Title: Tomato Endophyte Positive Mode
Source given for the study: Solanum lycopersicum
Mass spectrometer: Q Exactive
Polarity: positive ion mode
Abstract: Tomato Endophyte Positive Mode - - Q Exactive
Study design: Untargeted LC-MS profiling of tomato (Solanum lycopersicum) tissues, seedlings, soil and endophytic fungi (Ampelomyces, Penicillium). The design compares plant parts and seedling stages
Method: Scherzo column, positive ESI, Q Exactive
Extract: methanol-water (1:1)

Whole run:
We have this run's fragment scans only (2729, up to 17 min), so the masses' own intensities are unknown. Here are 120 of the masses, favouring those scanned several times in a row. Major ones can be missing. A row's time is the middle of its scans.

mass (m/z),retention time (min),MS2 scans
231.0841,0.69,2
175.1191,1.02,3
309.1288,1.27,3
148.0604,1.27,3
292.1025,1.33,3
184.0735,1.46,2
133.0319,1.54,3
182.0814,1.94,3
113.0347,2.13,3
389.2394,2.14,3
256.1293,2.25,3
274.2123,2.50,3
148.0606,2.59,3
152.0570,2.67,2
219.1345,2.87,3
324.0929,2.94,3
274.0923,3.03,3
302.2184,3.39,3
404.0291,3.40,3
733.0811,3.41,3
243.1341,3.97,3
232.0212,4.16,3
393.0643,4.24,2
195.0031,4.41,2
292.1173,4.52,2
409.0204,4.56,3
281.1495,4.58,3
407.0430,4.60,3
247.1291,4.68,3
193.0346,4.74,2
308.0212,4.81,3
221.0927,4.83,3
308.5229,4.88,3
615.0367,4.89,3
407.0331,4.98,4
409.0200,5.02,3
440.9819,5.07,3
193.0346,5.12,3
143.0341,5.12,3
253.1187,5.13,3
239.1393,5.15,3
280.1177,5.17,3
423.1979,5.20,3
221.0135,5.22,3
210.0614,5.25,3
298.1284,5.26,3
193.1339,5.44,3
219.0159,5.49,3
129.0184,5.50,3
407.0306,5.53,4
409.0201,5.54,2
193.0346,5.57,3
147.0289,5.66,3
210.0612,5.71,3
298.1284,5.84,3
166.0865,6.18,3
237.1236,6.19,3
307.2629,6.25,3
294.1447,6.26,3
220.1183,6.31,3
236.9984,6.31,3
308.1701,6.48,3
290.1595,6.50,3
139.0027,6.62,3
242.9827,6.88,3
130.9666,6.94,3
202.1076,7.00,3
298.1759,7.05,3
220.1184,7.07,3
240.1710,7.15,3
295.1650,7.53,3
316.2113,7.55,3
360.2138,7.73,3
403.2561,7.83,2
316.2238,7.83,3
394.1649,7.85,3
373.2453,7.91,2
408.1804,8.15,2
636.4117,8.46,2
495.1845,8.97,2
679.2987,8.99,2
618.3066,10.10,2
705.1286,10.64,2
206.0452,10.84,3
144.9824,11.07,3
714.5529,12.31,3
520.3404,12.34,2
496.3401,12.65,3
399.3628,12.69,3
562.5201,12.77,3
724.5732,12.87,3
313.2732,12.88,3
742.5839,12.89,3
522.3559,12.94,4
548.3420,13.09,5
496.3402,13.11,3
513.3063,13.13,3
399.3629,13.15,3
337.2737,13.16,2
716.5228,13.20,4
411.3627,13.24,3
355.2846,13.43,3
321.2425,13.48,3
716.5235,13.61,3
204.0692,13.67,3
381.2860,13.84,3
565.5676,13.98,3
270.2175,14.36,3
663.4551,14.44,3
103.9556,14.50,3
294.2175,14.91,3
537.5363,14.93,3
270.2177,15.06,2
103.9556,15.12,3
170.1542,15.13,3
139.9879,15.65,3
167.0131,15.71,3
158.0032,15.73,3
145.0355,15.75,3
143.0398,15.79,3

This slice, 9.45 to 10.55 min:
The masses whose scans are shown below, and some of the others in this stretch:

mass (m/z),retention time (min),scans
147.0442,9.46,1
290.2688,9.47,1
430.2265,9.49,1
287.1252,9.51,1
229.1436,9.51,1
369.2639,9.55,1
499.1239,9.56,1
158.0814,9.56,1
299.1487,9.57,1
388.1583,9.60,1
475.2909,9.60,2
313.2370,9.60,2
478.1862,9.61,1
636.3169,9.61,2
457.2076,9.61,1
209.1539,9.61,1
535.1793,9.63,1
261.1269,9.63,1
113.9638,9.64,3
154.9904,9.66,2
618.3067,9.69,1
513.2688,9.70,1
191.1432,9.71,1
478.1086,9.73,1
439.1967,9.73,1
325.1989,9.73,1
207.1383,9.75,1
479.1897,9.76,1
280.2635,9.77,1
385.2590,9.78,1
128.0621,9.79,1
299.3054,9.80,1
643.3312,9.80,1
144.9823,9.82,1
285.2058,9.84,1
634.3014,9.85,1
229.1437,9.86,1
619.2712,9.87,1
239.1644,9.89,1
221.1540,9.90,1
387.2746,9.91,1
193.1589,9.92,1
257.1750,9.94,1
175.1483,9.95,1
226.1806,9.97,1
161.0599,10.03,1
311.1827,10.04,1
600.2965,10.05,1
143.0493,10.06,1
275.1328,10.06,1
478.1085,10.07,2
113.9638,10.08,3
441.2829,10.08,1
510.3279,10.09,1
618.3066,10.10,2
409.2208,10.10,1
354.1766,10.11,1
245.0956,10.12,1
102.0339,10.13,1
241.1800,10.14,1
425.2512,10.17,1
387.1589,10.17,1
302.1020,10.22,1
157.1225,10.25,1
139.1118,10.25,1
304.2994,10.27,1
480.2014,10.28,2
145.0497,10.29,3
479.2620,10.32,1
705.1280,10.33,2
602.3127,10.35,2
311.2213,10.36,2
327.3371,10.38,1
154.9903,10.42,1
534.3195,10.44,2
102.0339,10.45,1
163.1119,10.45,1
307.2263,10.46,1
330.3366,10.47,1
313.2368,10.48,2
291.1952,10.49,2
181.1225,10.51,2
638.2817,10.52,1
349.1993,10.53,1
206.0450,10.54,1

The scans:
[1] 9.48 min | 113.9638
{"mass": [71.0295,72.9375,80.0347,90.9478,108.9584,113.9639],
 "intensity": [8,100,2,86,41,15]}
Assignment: Probably not a sample metabolite as such: iron adduct ion, FeC2H4NO+. (p = 0.97)

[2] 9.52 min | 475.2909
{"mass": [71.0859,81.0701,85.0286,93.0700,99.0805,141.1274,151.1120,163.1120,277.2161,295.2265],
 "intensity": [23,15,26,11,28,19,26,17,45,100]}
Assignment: Best ion formula, uncertain: C24H43O9+. (p = 0.76).
Peak assignments: 295.2265: C18H31O3+; 277.2161: C18H29O2+; 163.1120: C11H15O+; 151.1120: C10H15O+; 141.1274: C9H17O+; 99.0805: C6H11O+; 93.0700: C7H9+; 85.0286: C4H5O2+; 81.0701: C6H9+; 71.0859: C5H11+

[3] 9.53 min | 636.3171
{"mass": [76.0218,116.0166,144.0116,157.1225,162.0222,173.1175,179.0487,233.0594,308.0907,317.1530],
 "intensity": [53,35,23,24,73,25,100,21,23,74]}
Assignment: C28H50N3O11S+; most likely C28H49N3O11S as [M+H]+. No structure assigned. (p = 0.76).
Peak assignments: 308.0907: C10H18N3O6S+; 173.1175: C9H17O3+; 162.0222: C5H8NO3S+; 157.1225: C9H17O2+; 144.0116: C5H6NO2S+; 116.0166: C4H6NOS+; 76.0218: C2H6NS+

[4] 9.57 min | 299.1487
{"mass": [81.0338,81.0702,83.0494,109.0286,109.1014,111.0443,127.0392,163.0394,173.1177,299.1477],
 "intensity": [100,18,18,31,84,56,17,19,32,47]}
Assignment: Best ion formula, uncertain: C15H23O6+. This scan alone may not settle the call. (p = 0.84).
Peak assignments: 299.1477: precursor; 173.1177: C9H17O3+; 163.0394: C9H7O3+; 127.0392: C6H7O3+; 111.0443: C6H7O2+; 109.1014: C8H13+; 109.0286: C6H5O2+; 83.0494: C5H7O+; 81.0702: C6H9+; 81.0338: C5H5O+

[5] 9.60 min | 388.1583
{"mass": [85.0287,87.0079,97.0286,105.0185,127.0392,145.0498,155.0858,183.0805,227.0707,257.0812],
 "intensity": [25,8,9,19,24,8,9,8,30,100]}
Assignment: Tentative formulas, best first: C21H26NO4S+, score 0.64. The first would be C21H25NO4S as [M+H]+. If C21H26NO4S+: peaks explained: 257.0812 C15H13O4+, 227.0707 C14H11O3+, 183.0805 C13H11O+, 155.0858 C12H11+, 145.0498 C6H9O4+, 127.0392 C6H7O3+, 105.0185 C3H5O4+, 97.0286 C5H5O2+, 87.0079 C3H3O3+, 85.0287 C4H5O2+.

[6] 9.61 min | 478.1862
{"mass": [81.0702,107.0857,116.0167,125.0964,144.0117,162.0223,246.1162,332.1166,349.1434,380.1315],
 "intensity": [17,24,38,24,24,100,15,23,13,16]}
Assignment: C19H32N3O9S+; most likely C19H31N3O9S as [M+H]+. No structure assigned. (p = 0.97).
Possible structures for C19H31N3O9S [M+H]+ (probability): 12% NC(CCC(=O)NC(CSC1CC(=O)OC1CCCCCO)C(=O)NCC(=O)O)C(=O)O (in silico); 88% something else
Peak assignments: 349.1434: C14H25N2O6S+; 332.1166: C14H22NO6S+; 246.1162: C11H20NO3S+; 162.0223: C5H8NO3S+; 144.0117: C5H6NO2S+; 125.0964: C8H13O+; 116.0167: C4H6NOS+; 107.0857: C8H11+; 81.0702: C6H9+

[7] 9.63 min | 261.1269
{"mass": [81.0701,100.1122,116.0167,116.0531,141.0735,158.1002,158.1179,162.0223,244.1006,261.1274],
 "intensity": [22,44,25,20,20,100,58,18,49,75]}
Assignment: Tentatively 2-[(2-pentyl-1,3-thiazolidine-4-carbonyl)amino]acetic acid, CCCCCC1NC(C(=O)NCC(=O)O)CS1 or a related isomer (C11H20N2O3S, [M+H]+). (p = 0.66).
Peak assignments: 261.1274: precursor; 244.1006: C11H18NO3S+ loss of NH3; 162.0223: C5H8NO3S+ loss of C6H13N; 158.1179: C8H16NO2+; 158.1002: C8H16NS+; 141.0735: C8H13S+; 116.0531: C5H10NS+; 116.0167: C4H6NOS+; 100.1122: C6H14N+; 81.0701: C6H9+

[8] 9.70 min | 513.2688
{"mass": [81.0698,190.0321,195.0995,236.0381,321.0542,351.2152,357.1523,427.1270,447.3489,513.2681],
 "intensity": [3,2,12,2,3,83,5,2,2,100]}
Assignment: C24H42NaO10+; most likely C24H42O10 as [M+Na]+. No structure assigned. (p = 0.98).
Peak assignments: 513.2681: precursor; 357.1523: C15H26NaO8+; 351.2152: C18H32NaO5+; 195.0995: C9H16NaO3+

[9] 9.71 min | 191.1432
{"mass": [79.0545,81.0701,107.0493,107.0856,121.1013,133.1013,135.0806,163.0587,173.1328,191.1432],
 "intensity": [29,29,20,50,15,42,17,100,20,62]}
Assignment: Ion formula C13H19O+; adduct and structure open. (p = 1.00).
Peak assignments: 191.1432: precursor; 173.1328: C13H17+ loss of H2O; 135.0806: C9H11O+ loss of C4H8; 133.1013: C10H13+ loss of C3H6O; 121.1013: C9H13+ loss of C4H6O; 107.0856: C8H11+ loss of C5H8O; 107.0493: C7H7O+ loss of C6H12; 81.0701: C6H9+; 79.0545: C6H7+

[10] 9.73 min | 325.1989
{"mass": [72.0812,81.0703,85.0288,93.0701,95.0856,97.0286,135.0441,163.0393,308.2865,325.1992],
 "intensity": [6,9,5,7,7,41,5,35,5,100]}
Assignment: C16H30NaO5+; most likely C16H30O5 as [M+Na]+. No structure assigned. (p = 0.97).
Peak assignments: 325.1992: precursor; 135.0441: C8H7O2+; 97.0286: C5H5O2+; 95.0856: C7H11+; 93.0701: C7H9+; 85.0288: C4H5O2+; 81.0703: C6H9+

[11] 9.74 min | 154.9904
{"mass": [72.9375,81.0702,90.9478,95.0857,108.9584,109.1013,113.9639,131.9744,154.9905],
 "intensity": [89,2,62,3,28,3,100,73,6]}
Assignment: Likely inorganic or metal-containing ion. (p = 0.80)

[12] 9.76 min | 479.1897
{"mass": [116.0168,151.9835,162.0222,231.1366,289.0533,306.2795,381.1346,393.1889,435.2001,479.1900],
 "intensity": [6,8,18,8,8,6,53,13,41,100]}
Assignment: C22H32NaO10+; most likely C22H32O10 as [M+Na]+. No structure assigned.

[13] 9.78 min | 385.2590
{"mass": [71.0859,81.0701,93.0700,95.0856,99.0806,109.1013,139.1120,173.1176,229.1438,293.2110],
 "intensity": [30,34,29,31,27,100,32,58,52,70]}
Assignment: Tentatively the lipid MG 18:3;O2 (C21H36O6, [M+H]+). (p = 0.61).
Peak assignments: 293.2110: C18H29O3+ loss of C3H8O3; 229.1438: C12H21O4+; 173.1176: C9H17O3+; 139.1120: C9H15O+; 109.1013: C8H13+; 99.0806: C6H11O+; 95.0856: C7H11+; 93.0700: C7H9+; 81.0701: C6H9+; 71.0859: C5H11+

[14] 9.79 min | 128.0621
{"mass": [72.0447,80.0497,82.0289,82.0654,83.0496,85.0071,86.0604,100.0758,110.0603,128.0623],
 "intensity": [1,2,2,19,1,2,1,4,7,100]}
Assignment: Unknown.

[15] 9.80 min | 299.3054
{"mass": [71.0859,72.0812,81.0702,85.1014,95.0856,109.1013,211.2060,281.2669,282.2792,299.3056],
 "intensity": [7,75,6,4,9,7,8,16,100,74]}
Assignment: C18H39N2O+; most likely C18H38N2O as [M+H]+. No structure assigned. (p = 1.00).
Peak assignments: 299.3056: precursor; 282.2792: C18H36NO+ loss of NH3; 211.2060: C14H27O+ loss of C4H12N2; 109.1013: C8H13+; 95.0856: C7H11+; 85.1014: C6H13+; 81.0702: C6H9+; 72.0812: C4H10N+; 71.0859: C5H11+

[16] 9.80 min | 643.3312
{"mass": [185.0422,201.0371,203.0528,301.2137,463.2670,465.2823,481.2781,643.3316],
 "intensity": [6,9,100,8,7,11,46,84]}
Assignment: C30H52NaO13+; most likely C30H52O13 as [M+Na]+. No structure assigned. (p = 0.97).
Possible structures for C30H52O13 [M+Na]+ (probability): 17% CCCCCC=CCC=CCCCCCCCC(=O)OC1(OC2(CO)OC(CO)C(O)C2O)OC(CO)C(O)C(O)C1O; 83% something else
Peak assignments: 643.3316: precursor; 481.2781: C24H42NaO8+; 465.2823: C24H42NaO7+; 463.2670: C24H40NaO7+; 301.2137: C18H30NaO2+; 203.0528: C6H12NaO6+; 201.0371: C6H10NaO6+; 185.0422: C6H10NaO5+

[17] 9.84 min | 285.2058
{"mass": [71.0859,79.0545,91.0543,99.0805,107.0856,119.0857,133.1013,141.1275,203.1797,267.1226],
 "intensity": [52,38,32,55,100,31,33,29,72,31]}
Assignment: C16H29O4+; most likely C16H28O4 as [M+H]+. No structure assigned. (p = 0.81).
Peak assignments: 203.1797: C15H23+; 141.1275: C9H17O+; 133.1013: C10H13+; 119.0857: C9H11+; 107.0856: C8H11+; 99.0805: C6H11O+; 91.0543: C7H7+; 79.0545: C6H7+; 71.0859: C5H11+

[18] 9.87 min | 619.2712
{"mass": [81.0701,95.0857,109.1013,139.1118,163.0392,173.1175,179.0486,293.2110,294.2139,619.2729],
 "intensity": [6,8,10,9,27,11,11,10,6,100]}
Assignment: Low-mass fragments fit 173.1175 C9H17O3+, 139.1118 C9H15O+, 109.1013 C8H13+, 95.0857 C7H11+, 81.0701 C6H9+.

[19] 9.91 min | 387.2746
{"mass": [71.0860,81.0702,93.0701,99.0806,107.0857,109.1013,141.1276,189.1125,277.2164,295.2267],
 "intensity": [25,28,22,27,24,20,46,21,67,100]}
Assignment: C21H39O6+; most likely C21H38O6 as [M+H]+. No structure assigned. (p = 0.93).
Peak assignments: 295.2267: C18H31O3+ loss of C3H8O3; 277.2164: C18H29O2+; 189.1125: C9H17O4+; 141.1276: C9H17O+; 109.1013: C8H13+; 107.0857: C8H11+; 99.0806: C6H11O+; 93.0701: C7H9+; 81.0702: C6H9+; 71.0860: C5H11+

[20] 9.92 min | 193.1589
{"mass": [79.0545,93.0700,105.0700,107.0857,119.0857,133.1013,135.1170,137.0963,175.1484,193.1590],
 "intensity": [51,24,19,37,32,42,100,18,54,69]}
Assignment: Level 3: related to the [M+H-2H2O]+ ion of Dihydrojasmonic Acid, CCCCCC1C(=O)CCC1CC(=O)O, with +CH4 (+16.0313 Da). That gives C13H21O+. The scaffold is a hypothesis.
Peak assignments: 193.1590: precursor; 175.1484: C13H19+ loss of H2O; 137.0963: C9H13O+ loss of C4H8; 135.1170: C10H15+ loss of C3H6O; 133.1013: C10H13+ loss of C3H8O; 119.0857: C9H11+ loss of C4H10O; 107.0857: C8H11+ loss of C5H10O; 105.0700: C8H9+ loss of C5H12O; 93.0700: C7H9+; 79.0545: C6H7+

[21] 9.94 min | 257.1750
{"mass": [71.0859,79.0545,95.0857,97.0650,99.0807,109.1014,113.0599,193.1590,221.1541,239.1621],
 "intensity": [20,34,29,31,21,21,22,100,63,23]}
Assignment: C14H25O4+; most likely C14H24O4 as [M+H]+. No structure assigned. (p = 0.90).
Peak assignments: 221.1541: C14H21O2+ loss of 2 H2O; 193.1590: C13H21O+ loss of CH2O2 + H2O; 113.0599: C6H9O2+; 109.1014: C8H13+; 99.0807: C6H11O+; 97.0650: C6H9O+; 95.0857: C7H11+; 79.0545: C6H7+; 71.0859: C5H11+

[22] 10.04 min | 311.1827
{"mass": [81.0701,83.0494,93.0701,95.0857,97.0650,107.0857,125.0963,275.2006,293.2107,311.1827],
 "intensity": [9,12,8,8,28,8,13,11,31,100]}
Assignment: Best ion formula, uncertain: C15H28NaO5+. (p = 0.59).
Peak assignments: 311.1827: precursor; 125.0963: C8H13O+; 107.0857: C8H11+; 97.0650: C6H9O+; 95.0857: C7H11+; 93.0701: C7H9+; 83.0494: C5H7O+; 81.0701: C6H9+

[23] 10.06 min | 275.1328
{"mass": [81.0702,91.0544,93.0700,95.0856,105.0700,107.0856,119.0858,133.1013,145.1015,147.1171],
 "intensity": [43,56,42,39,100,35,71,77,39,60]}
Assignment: Low-mass fragments fit 147.1171 C11H15+, 145.1015 C11H13+, 133.1013 C10H13+, 119.0858 C9H11+, 107.0856 C8H11+, 105.0700 C8H9+, 95.0856 C7H11+, 93.0700 C7H9+, 91.0544 C7H7+, 81.0702 C6H9+. Often a marker: 91.0544 (benzyl or tropylium); isomers are possible. Tentative formulas, best first: C14H19N4S+, score 0.30.

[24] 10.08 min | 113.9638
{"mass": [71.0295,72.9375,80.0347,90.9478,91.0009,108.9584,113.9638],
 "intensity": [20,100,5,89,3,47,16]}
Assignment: Probably not a sample metabolite as such: iron adduct ion, FeC2H4NO+. (p = 0.97)

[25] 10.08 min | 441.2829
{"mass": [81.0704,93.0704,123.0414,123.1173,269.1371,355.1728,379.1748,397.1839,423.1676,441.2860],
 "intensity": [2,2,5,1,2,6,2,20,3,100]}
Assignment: Low-mass fragments fit 123.1173 C9H15+, 93.0704 C7H9+, 81.0704 C6H9+.

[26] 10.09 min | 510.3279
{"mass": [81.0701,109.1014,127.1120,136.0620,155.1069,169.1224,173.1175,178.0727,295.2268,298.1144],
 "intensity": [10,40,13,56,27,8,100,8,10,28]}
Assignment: Ion formula C24H48NO10+; adduct and structure open. (p = 0.99).
Peak assignments: 298.1144: C10H20NO9+; 173.1175: C9H17O3+; 169.1224: C10H17O2+; 155.1069: C9H15O2+; 127.1120: C8H15O+; 109.1014: C8H13+; 81.0701: C6H9+

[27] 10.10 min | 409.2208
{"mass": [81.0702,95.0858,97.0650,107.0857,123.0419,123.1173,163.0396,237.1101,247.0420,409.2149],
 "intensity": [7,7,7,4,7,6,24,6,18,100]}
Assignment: Low-mass fragments fit 123.1173 C9H15+, 107.0857 C8H11+, 97.0650 C6H9O+, 95.0858 C7H11+, 81.0702 C6H9+.

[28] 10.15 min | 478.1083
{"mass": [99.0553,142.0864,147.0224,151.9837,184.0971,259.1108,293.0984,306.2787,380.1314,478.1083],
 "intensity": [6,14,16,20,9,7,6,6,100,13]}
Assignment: Precursor loses H3PO4 to 380.1314. Low-mass fragments fit 142.0864 C7H12NO2+, 99.0553 C4H7N2O+.

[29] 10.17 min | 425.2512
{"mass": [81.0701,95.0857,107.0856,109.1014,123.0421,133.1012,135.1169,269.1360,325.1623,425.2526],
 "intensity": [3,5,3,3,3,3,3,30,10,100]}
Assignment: C21H38NaO7+; most likely C21H38O7 as [M+Na]+. No structure assigned. (p = 0.88).
Peak assignments: 425.2526: precursor; 325.1623: C15H26NaO6+; 269.1360: C12H22NaO5+; 135.1169: C10H15+; 133.1012: C10H13+; 123.0421: C5H8NaO2+; 109.1014: C8H13+; 107.0856: C8H11+; 95.0857: C7H11+; 81.0701: C6H9+

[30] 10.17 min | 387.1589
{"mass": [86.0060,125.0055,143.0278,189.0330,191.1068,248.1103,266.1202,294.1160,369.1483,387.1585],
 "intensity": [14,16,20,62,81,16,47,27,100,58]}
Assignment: Best ion formula, uncertain: C17H27N2O6S+. (p = 0.54).
Peak assignments: 387.1585: precursor; 369.1483: C17H25N2O5S+ loss of H2O; 294.1160: C15H20NO3S+ loss of C2H7NO3; 266.1202: C14H20NO2S+; 248.1103: C14H18NOS+; 191.1068: C12H15O2+; 143.0278: C5H7N2OS+; 125.0055: C6H5OS+; 86.0060: C3H4NS+

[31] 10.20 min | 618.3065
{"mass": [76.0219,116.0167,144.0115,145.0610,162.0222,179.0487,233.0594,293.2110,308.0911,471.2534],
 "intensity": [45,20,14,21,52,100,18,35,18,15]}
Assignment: Best ion formula, uncertain: C28H48N3O10S+. (p = 0.56).
Peak assignments: 471.2534: C23H39N2O6S+; 293.2110: C18H29O3+; 162.0222: C5H8NO3S+; 145.0610: C5H9N2O3+; 144.0115: C5H6NO2S+; 116.0167: C4H6NOS+; 76.0219: C2H6NS+

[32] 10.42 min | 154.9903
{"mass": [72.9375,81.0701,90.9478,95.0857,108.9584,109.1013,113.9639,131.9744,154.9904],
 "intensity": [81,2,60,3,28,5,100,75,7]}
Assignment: Likely inorganic or metal-containing ion. (p = 0.80)

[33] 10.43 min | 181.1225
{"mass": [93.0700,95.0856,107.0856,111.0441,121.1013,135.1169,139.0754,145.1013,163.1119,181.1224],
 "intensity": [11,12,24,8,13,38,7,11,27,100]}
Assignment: Putatively Dihydroactinidiolide (C11H16O2, [M+H]+): C1CC(C)(C)C2=CC(=O)OC2(C)C1 Regioisomers cannot be ruled out by MS2.
Peak assignments: 181.1224: precursor; 163.1119: C11H15O+ loss of H2O; 145.1013: C11H13+ loss of 2 H2O; 139.0754: C8H11O2+ loss of C3H6; 135.1169: C10H15+ loss of CH2O2; 121.1013: C9H13+ loss of C2H4O2; 111.0441: C6H7O2+ loss of C5H10; 107.0856: C8H11+ loss of C3H6O2; 95.0856: C7H11+ loss of C4H6O2; 93.0700: C7H9+ loss of C4H8O2

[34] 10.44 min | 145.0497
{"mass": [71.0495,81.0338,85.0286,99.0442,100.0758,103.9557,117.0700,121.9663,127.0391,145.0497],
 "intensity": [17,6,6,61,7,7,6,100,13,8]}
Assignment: Ion formula C6H9O4+; adduct and structure open.

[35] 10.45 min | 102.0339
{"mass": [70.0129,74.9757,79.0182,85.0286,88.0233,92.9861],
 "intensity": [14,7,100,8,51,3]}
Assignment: No annotation.

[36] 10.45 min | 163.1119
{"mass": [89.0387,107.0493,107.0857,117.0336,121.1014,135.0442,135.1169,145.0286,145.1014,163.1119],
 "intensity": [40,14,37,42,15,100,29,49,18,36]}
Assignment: Elutes with scan 33, and the two masses fit one molecule, C11H16O2, as [M+H]+ there and [M+H-H2O]+ here. That would make the ion C11H15O+.

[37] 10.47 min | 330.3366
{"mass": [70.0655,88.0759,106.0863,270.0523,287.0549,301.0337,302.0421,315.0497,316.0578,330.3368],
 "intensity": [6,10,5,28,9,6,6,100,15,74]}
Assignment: C20H44NO2+; most likely C20H40O2 as [M+NH4]+. No structure assigned. Some main peaks are unassigned, so the spectrum may be mixed.

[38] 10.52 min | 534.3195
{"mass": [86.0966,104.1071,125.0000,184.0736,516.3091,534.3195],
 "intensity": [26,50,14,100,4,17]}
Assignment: Likely the lipid PC 18:2 (C26H48NO8P, [M+H]+). (p = 0.88).
Peak assignments: 534.3195: precursor; 184.0736: C5H15NO4P+; 125.0000: C2H6O4P+; 104.1071: C5H14NO+; 86.0966: C5H12N+

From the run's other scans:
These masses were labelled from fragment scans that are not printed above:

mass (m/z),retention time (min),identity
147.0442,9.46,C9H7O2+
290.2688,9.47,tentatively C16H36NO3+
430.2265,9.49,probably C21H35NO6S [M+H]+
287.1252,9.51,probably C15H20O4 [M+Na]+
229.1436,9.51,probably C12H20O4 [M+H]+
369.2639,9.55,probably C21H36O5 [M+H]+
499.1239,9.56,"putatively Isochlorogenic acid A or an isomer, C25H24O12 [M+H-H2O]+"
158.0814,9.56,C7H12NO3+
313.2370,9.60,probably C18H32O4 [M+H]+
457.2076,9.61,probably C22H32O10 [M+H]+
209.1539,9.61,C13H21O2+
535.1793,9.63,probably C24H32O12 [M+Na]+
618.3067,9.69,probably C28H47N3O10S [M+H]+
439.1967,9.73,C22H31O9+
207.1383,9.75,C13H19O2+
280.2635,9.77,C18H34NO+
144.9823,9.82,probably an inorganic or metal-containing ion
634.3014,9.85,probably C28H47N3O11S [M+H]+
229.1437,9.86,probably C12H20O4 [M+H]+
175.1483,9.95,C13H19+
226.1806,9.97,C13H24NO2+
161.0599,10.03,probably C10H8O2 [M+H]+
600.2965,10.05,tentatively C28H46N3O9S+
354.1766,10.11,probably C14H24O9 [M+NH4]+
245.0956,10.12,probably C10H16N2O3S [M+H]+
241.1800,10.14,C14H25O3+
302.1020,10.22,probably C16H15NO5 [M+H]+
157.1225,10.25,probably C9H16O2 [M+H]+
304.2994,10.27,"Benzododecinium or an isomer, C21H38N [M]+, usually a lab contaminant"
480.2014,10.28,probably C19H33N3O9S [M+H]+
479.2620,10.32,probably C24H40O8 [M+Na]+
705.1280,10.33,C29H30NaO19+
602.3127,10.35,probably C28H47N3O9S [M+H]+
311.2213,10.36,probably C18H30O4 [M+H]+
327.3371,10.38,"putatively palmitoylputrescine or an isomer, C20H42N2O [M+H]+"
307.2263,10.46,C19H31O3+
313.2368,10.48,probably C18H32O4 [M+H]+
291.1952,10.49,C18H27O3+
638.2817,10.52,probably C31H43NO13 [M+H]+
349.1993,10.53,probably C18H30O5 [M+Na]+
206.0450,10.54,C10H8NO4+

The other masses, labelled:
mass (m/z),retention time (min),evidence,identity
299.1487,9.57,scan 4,tentatively C15H23O6+
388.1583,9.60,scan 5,no label
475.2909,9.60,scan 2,tentatively C24H43O9+
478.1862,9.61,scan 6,probably C19H31N3O9S [M+H]+
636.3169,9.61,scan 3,probably C28H49N3O11S [M+H]+
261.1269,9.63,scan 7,"tentatively 2-[(2-pentyl-1,3-thiazolidine-4-carbonyl)amino]acetic acid or an isomer, C11H20N2O3S [M+H]+"
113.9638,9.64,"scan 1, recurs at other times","probably an iron adduct ion (perhaps background, or a peak's tail)"
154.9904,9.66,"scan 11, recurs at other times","probably an inorganic or metal-containing ion (perhaps background, or a peak's tail)"
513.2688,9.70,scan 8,probably C24H42O10 [M+Na]+
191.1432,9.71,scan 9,C13H19O+
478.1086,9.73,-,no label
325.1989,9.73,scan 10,probably C16H30O5 [M+Na]+
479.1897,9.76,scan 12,probably C22H32O10 [M+Na]+
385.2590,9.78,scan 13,"tentatively MG 18:3;O2, C21H36O6 [M+H]+"
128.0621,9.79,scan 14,no label
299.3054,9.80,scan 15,probably C18H38N2O [M+H]+
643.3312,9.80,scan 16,probably C30H52O13 [M+Na]+
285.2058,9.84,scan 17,probably C16H28O4 [M+H]+
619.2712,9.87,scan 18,no label
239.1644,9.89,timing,probably [M+H-H2O]+ of the molecule that gives 257.1750 (C14H24O4)
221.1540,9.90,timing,probably [M+H-2H2O]+ of the molecule that gives 257.1750 (C14H24O4)
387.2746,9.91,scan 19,probably C21H38O6 [M+H]+
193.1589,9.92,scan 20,C13H21O+
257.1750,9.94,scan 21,probably C14H24O4 [M+H]+
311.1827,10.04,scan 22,tentatively C15H28NaO5+
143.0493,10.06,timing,probably [M+H-H2O]+ of the molecule that gives 161.0599 (C10H8O2)
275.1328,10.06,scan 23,no label
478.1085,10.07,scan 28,no label
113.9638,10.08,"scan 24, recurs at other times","probably an iron adduct ion (perhaps background, or a peak's tail)"
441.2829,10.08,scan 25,no label
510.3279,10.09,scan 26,C24H48NO10+
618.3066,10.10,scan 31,tentatively C28H48N3O10S+
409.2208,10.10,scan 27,no label
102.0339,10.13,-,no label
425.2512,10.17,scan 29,probably C21H38O7 [M+Na]+
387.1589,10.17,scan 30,tentatively C17H27N2O6S+
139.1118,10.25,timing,probably [M+H-H2O]+ of the molecule that gives 157.1225 (C9H16O2)
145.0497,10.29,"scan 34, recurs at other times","probably C6H9O4+ (perhaps background, or a peak's tail)"
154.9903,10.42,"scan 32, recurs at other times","probably an inorganic or metal-containing ion (perhaps background, or a peak's tail)"
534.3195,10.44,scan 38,"likely PC 18:2, C26H48NO8P [M+H]+"
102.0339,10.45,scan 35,no label
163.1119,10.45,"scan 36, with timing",probably [M+H-H2O]+ of the molecule that gives 181.1225 (putatively Dihydroactinidiolide)
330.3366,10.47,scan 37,probably C20H40O2 [M+NH4]+ (the spectrum may be mixed)
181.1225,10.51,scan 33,"putatively Dihydroactinidiolide, C11H16O2 [M+H]+"

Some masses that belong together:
- At 9.94 min, 3 masses probably come from one molecule, C14H24O4: 257.1750 [M+H]+, 239.1644 [M+H-H2O]+ and 221.1540 [M+H-2H2O]+.
- At 10.03 min, 2 masses probably come from one molecule, C10H8O2: 161.0599 [M+H]+ and 143.0493 [M+H-H2O]+.
- At 10.25 min, 2 masses probably come from one molecule, C9H16O2: 157.1225 [M+H]+ and 139.1118 [M+H-H2O]+.
- At 10.51 min, 2 masses probably come from one molecule, putatively Dihydroactinidiolide (C11H16O2): 181.1225 [M+H]+ and 163.1119 [M+H-H2O]+.